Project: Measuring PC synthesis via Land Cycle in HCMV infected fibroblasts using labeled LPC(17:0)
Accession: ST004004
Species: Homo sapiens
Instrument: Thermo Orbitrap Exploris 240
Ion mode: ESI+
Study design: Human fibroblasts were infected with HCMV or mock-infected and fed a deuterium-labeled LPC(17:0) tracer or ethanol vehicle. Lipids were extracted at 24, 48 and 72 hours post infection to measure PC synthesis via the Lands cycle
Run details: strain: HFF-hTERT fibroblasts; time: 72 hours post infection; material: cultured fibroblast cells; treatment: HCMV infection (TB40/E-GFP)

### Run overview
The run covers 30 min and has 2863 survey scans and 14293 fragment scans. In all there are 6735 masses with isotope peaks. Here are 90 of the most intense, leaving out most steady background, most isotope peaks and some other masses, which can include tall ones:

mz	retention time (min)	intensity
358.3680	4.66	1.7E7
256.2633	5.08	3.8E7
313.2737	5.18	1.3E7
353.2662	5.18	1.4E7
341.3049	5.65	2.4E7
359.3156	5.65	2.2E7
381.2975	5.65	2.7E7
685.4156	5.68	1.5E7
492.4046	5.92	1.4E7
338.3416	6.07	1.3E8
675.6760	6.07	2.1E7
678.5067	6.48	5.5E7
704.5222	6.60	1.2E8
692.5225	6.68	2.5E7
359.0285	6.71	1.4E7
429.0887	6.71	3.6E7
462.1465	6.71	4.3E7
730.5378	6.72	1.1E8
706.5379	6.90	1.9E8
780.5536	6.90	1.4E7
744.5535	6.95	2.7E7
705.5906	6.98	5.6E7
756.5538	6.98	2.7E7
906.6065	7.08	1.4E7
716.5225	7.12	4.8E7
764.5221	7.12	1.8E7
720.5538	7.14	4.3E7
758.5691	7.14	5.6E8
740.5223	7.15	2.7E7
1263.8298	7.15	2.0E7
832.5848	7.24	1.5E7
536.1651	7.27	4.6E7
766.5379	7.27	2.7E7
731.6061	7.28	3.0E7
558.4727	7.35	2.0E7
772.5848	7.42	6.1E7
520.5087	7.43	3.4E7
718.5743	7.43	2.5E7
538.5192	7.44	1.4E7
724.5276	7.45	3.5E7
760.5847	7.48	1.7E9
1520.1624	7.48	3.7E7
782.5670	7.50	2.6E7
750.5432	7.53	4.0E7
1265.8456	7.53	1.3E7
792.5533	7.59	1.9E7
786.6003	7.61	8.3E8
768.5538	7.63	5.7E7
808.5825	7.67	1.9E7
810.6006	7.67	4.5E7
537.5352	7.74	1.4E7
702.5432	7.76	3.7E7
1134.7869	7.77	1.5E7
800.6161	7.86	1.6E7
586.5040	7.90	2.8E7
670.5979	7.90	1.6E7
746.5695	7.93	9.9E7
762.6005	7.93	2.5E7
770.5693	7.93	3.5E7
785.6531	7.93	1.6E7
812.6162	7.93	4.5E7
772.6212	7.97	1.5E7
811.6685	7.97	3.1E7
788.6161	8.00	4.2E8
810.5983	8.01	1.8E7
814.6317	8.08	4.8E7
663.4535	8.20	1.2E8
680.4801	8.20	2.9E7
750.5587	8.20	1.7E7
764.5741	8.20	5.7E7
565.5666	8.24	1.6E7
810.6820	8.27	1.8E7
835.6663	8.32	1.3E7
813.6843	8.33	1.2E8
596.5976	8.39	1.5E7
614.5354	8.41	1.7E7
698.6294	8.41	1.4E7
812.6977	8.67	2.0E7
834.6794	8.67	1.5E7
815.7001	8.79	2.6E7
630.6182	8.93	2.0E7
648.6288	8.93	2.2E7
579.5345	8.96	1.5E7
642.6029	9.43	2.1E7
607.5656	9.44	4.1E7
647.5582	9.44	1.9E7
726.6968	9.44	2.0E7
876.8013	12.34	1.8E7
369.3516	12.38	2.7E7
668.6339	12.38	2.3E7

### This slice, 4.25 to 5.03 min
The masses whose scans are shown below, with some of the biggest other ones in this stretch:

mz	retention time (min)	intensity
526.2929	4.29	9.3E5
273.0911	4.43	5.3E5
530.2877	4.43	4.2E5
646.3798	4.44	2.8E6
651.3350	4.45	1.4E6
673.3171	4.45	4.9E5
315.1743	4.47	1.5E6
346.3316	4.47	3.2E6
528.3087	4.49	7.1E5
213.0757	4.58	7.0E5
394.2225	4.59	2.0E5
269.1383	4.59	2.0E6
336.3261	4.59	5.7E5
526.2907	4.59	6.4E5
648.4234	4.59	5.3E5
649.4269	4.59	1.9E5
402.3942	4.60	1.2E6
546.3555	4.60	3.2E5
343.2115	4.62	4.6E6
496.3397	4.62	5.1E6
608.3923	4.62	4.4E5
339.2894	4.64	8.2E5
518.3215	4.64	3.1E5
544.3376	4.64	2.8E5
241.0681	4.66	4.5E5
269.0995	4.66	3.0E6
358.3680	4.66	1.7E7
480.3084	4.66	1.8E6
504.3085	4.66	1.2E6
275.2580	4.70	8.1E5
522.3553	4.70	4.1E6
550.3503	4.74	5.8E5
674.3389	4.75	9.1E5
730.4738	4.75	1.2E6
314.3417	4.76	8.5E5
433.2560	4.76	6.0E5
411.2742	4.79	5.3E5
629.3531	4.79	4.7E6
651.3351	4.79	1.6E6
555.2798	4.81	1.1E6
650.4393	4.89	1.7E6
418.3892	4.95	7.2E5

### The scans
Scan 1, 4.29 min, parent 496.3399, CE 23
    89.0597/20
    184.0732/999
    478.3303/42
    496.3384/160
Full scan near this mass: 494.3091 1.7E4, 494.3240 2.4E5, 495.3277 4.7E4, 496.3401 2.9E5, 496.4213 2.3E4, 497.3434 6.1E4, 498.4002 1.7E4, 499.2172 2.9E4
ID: Composition C24H51NO7P+; not identified further. Confidence 1.00. Class: Glycerophospholipids.
Peak assignments: m/z 496.3384 C24H51NO7P+ (precursor); m/z 478.3303 C24H49NO6P+ (H2O lost); m/z 184.0732 C5H15NO4P+

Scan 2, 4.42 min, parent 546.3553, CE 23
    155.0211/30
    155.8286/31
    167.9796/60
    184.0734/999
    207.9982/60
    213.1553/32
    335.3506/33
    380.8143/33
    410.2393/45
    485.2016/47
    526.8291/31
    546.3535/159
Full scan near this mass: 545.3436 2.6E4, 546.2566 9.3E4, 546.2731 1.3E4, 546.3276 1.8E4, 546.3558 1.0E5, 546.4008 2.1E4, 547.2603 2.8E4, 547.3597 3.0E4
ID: Ion C28H53NO7P+, likely [M+H]+ of C28H52NO7P; structure open. Confidence 0.74. Class: Glycerophospholipids. A better scan would help confirm this. The spectrum may be mixed.
Peak assignments: m/z 546.3535 C28H53NO7P+ (precursor); m/z 184.0734 C5H15NO4P+

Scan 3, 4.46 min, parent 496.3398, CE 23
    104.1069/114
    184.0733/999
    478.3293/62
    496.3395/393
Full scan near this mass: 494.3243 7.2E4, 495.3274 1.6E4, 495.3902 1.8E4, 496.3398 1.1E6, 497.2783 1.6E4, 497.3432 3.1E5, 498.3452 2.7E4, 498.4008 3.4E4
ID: Composition C24H51NO7P+; not identified further. Confidence 0.99. Class: Glycerophospholipids.
Peak assignments: m/z 496.3395 C24H51NO7P+ (precursor); m/z 478.3293 C24H49NO6P+ (H2O lost); m/z 184.0733 C5H15NO4P+; m/z 104.1069 C5H14NO+

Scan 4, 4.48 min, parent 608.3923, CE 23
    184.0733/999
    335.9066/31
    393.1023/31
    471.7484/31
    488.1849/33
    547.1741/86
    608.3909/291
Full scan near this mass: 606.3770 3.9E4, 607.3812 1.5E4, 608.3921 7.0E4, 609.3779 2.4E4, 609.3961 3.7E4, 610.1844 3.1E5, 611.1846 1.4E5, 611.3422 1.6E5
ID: Probably PC 22:1;O, C30H58NO9P, as [M+H]+. Confidence 0.77.
Peak assignments: m/z 608.3909 C30H59NO9P+ (precursor); m/z 184.0733 C5H15NO4P+

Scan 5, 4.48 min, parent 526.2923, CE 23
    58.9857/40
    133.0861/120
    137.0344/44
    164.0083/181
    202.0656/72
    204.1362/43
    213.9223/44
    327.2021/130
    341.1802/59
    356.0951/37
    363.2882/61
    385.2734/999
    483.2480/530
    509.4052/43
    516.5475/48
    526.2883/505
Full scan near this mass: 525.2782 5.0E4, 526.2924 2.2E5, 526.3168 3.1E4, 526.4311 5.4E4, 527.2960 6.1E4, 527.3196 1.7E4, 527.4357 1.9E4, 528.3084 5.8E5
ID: Tentatively the lipid PE O-20:3 (C25H46NO7P, [M+Na]+). Confidence 0.51.
Peak assignments: m/z 526.2883 C25H46NNaO7P+ (precursor); m/z 483.2480 C23H41NaO7P+ (C2H5N lost); m/z 363.2882 C23H39O3+; m/z 204.1362 C11H19NNaO+; m/z 202.0656 C15H8N+; m/z 164.0083 C2H8NNaO4P+

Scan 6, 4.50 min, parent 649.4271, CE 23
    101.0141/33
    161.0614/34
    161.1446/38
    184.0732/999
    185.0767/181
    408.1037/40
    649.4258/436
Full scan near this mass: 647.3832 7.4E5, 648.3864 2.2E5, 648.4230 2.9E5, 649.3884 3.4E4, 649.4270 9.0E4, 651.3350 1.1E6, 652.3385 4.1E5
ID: Probably PS 27:0, C33H64NO10P, as [M+H-H2O]+. The selected precursor is its M+1 isotope peak. Confidence 0.77.

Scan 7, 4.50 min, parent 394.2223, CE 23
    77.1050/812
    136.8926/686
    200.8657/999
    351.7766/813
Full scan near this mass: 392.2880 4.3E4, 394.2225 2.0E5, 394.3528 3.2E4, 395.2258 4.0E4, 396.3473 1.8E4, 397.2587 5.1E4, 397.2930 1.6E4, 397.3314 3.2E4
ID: Best ion formula, uncertain: C21H32NO6+. This ion alone may not settle the call. Much of the strong signal is not assigned to this ion.

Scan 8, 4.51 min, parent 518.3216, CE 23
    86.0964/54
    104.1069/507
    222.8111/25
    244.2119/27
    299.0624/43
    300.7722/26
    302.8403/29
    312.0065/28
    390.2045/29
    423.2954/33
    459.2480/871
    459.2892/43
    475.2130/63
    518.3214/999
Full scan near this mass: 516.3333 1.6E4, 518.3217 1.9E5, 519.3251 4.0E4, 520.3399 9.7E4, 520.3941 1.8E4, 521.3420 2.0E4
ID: Probably LPC 16:0, C24H50NO7P, as [M+Na]+. Confidence 0.70.
Peak assignments: m/z 518.3214 C24H50NNaO7P+ (precursor); m/z 459.2480 C21H41NaO7P+ (C3H9N lost); m/z 104.1069 C5H14NO+; m/z 86.0964 C5H12N+

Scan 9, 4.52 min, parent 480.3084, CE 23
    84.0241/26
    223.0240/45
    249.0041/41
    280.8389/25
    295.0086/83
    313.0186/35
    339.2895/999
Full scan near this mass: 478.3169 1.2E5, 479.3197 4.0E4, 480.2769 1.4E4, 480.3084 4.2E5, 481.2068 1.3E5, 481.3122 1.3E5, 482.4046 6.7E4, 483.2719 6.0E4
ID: Lipid: LPE 18:1 (C23H46NO7P, [M+H]+).
Peak assignments: m/z 339.2895 C21H39O3+

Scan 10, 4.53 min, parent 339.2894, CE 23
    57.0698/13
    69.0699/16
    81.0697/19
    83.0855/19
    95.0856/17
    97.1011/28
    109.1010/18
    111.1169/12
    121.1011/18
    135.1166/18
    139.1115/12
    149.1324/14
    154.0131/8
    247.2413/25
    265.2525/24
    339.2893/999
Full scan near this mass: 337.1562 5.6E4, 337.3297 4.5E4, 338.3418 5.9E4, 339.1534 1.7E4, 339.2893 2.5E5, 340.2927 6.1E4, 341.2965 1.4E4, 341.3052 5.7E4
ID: Appears at about the same time as scan 9, which has this ion among its fragments, so it may be a piece broken off in the ion source. Going by this scan only: Composition C21H39O3+; not identified further. Confidence 0.98. Class: Glycerolipids. Possibly formed in the source.
Peak assignments: m/z 339.2893 C21H39O3+ (precursor); m/z 265.2525 C18H33O+ (C3H6O2 lost); m/z 247.2413 C18H31+ (C3H8O3 lost); m/z 149.1324 C11H17+; m/z 139.1115 C9H15O+; m/z 135.1166 C10H15+; m/z 121.1011 C9H13+; m/z 111.1169 C8H15+; m/z 109.1010 C8H13+; m/z 97.1011 C7H13+; m/z 95.0856 C7H11+; m/z 83.0855 C6H11+; m/z 81.0697 C6H9+; m/z 69.0699 C5H9+; m/z 57.0698 C4H9+

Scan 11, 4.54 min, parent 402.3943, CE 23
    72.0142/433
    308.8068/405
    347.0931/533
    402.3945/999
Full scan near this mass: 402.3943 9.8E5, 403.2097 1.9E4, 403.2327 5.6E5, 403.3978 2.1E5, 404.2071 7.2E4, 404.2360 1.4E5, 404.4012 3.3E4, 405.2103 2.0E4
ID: Best ion formula, uncertain: C24H52NO3+. A better scan would help confirm this.

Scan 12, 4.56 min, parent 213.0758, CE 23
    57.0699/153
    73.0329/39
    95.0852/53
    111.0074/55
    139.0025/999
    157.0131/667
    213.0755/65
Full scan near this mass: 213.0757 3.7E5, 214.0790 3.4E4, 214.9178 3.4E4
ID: Ion C10H13O5+, likely [M+H]+ of C10H12O5; structure open. Confidence 0.99. Class: Furans.
Possible structures for C10H12O5 [M+H]+ (probability): 2-butoxycarbonylfuran-3-carboxylic acid, CCCCOC(=O)c1occc1C(=O)O: 9%; 3-butoxycarbonylfuran-2-carboxylic acid, CCCCOC(=O)c1ccoc1C(=O)O: 3%; other: 88%
Peak assignments: m/z 213.0755 C10H13O5+ (precursor); m/z 157.0131 C6H5O5+ (C4H8 lost); m/z 111.0074 C5H3O3+; m/z 95.0852 C7H11+; m/z 57.0699 C4H9+

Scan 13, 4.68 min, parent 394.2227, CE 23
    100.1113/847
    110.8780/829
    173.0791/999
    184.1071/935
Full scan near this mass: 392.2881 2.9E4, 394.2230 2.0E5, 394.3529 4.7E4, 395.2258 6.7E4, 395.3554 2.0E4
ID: Best ion formula, uncertain: C21H32NO6+. A better scan would help confirm this.

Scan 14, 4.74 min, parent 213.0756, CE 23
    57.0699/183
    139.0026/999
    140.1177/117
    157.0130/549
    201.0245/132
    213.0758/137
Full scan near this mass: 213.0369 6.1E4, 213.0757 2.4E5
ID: Ion C10H13O5+, likely [M+H]+ of C10H12O5; structure open. Confidence 0.99. Class: Furans.
Possible structures for C10H12O5 [M+H]+ (probability): 2-butoxycarbonylfuran-3-carboxylic acid, CCCCOC(=O)c1occc1C(=O)O: 9%; 3-butoxycarbonylfuran-2-carboxylic acid, CCCCOC(=O)c1ccoc1C(=O)O: 3%; other: 88%
Peak assignments: m/z 213.0758 C10H13O5+ (precursor); m/z 157.0130 C6H5O5+ (C4H8 lost); m/z 57.0699 C4H9+

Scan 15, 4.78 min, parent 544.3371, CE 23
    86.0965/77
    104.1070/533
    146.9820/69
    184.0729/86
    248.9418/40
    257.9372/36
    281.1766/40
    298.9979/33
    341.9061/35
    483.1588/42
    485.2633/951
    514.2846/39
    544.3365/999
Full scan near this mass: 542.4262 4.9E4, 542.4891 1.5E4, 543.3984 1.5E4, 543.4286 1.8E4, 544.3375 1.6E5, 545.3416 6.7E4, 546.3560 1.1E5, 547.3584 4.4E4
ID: Ion C26H52NNaO7P+, likely [M+Na]+ of C26H52NO7P; structure open. Confidence 0.95. Class: Glycerophospholipids.
Peak assignments: m/z 544.3365 C26H52NNaO7P+ (precursor); m/z 485.2633 C23H43NaO7P+ (C3H9N lost); m/z 146.9820 C2H5NaO4P+; m/z 104.1070 C5H14NO+; m/z 86.0965 C5H12N+

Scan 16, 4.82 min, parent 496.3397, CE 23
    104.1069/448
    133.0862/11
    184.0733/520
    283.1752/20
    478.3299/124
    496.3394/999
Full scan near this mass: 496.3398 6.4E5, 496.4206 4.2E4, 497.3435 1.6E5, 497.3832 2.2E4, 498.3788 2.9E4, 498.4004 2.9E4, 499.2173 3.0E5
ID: This mass peaks at the same time as that of scan 8, and together they fit one molecule, C24H50NO7P, as [M+Na]+ there and [M+H]+ here. Level 3: LPC 16:0 | C24H50NO7P | [M+H]+. Branching and the place of the chain on the backbone are not determined.
Peak assignments: m/z 496.3394 C24H51NO7P+ (precursor); m/z 478.3299 C24H49NO6P+ (H2O lost); m/z 184.0733 C5H15NO4P+; m/z 104.1069 C5H14NO+

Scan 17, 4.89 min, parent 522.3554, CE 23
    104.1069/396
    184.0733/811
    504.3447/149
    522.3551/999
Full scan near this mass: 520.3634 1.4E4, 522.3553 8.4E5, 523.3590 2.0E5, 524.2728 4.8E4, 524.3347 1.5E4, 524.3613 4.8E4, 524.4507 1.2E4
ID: Appears at about the same time as scan 15, and together they fit one molecule, C26H52NO7P, as [M+Na]+ there and [M+H]+ here. [M+H]+ of LPC 18:1, C26H52NO7P (rule-based lipid annotation). Double-bond position and branching are not determined.
Peak assignments: m/z 522.3551 C26H53NO7P+ (precursor); m/z 504.3447 C26H51NO6P+ (H2O lost); m/z 184.0733 C5H15NO4P+; m/z 104.1069 C5H14NO+

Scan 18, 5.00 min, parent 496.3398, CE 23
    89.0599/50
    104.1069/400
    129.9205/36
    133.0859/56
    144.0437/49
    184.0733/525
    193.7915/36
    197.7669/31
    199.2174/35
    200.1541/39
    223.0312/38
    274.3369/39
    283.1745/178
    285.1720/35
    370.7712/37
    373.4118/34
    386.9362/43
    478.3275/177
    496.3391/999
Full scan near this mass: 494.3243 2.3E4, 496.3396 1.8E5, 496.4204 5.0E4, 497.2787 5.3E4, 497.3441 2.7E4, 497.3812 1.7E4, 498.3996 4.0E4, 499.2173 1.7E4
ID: This mass peaks at the same time as that of scan 8, and together they fit one molecule, C24H50NO7P, as [M+Na]+ there and [M+H]+ here. Fragments are those of a lysophosphatidylcholine. Mass fits LPC 16:0, C24H50NO7P, as [M+H]+. Branching and the place of the chain on the backbone are not determined.
Peak assignments: m/z 496.3391 C24H51NO7P+ (precursor); m/z 184.0733 C5H15NO4P+; m/z 144.0437 C9H6NO+; m/z 104.1069 C5H14NO+

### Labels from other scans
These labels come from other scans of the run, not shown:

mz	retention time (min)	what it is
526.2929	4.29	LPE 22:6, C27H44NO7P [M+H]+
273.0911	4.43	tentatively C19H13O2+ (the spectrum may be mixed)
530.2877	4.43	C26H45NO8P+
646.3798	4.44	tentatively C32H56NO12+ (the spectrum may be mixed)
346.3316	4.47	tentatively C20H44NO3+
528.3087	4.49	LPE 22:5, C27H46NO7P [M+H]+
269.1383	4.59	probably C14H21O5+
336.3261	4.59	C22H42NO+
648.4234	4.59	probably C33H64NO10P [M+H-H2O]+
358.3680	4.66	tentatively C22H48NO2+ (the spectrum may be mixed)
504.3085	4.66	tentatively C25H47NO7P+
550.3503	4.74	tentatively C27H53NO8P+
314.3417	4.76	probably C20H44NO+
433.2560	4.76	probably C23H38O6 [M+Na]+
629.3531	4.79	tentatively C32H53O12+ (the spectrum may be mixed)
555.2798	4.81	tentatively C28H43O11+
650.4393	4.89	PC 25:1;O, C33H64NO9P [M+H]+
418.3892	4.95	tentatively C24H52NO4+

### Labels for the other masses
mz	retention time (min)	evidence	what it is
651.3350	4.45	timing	probably [M+Na]+ of the molecule that gives 646.3798 (tentatively C32H52O12)
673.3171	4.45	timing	probably [M+2Na-H]+ of the molecule that gives 646.3798 (tentatively C32H52O12)
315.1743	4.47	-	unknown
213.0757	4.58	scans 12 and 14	probably C10H12O5 [M+H]+
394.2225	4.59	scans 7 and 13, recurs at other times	tentatively C21H32NO6+ (the spectrum may be mixed) (perhaps background, or a peak's tail)
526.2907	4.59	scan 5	tentatively PE O-20:3, C25H46NO7P [M+Na]+
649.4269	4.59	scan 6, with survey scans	probably an isotope peak of 648.4234
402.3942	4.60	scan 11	tentatively C24H52NO3+
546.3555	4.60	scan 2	probably C28H52NO7P [M+H]+ (the spectrum may be mixed)
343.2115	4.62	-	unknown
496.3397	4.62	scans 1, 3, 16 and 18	LPC 16:0, C24H50NO7P [M+H]+
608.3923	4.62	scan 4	likely PC 22:1;O, C30H58NO9P [M+H]+
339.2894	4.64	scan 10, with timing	C21H39O3+, probably an in-source fragment of the molecule that gives 480.3084 (LPE 18:1)
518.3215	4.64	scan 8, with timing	probably [M+Na]+ of the molecule that gives 496.3397 (LPC 16:0)
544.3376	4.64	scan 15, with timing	probably [M+Na]+ of the molecule that gives 522.3553 (LPC 18:1)
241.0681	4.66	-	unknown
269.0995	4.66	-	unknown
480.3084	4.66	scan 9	LPE 18:1, C23H46NO7P [M+H]+
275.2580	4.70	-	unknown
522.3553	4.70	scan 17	LPC 18:1, C26H52NO7P [M+H]+
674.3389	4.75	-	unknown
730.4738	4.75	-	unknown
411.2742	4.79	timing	probably [M+H]+ of the molecule that gives 433.2560 (C23H38O6)
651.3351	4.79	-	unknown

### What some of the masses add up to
- At 4.44 min, 3 masses probably come from one molecule, C32H52O12: 646.3798 [M+NH4]+, 651.3350 [M+Na]+ and 673.3171 [M+2Na-H]+.
- At 4.62 min, 2 masses probably come from one molecule, LPC 16:0 (C24H50NO7P): 496.3397 [M+H]+ and 518.3215 [M+Na]+.
- At 4.66 min, 2 masses probably come from one molecule, LPE 18:1 (C23H46NO7P): 480.3084 [M+H]+ and 339.2894 fragment.
- At 4.70 min, 2 masses probably come from one molecule, LPC 18:1 (C26H52NO7P): 522.3553 [M+H]+ and 544.3376 [M+Na]+.
- At 4.76 min, 2 masses probably come from one molecule, C23H38O6: 433.2560 [M+Na]+ and 411.2742 [M+H]+.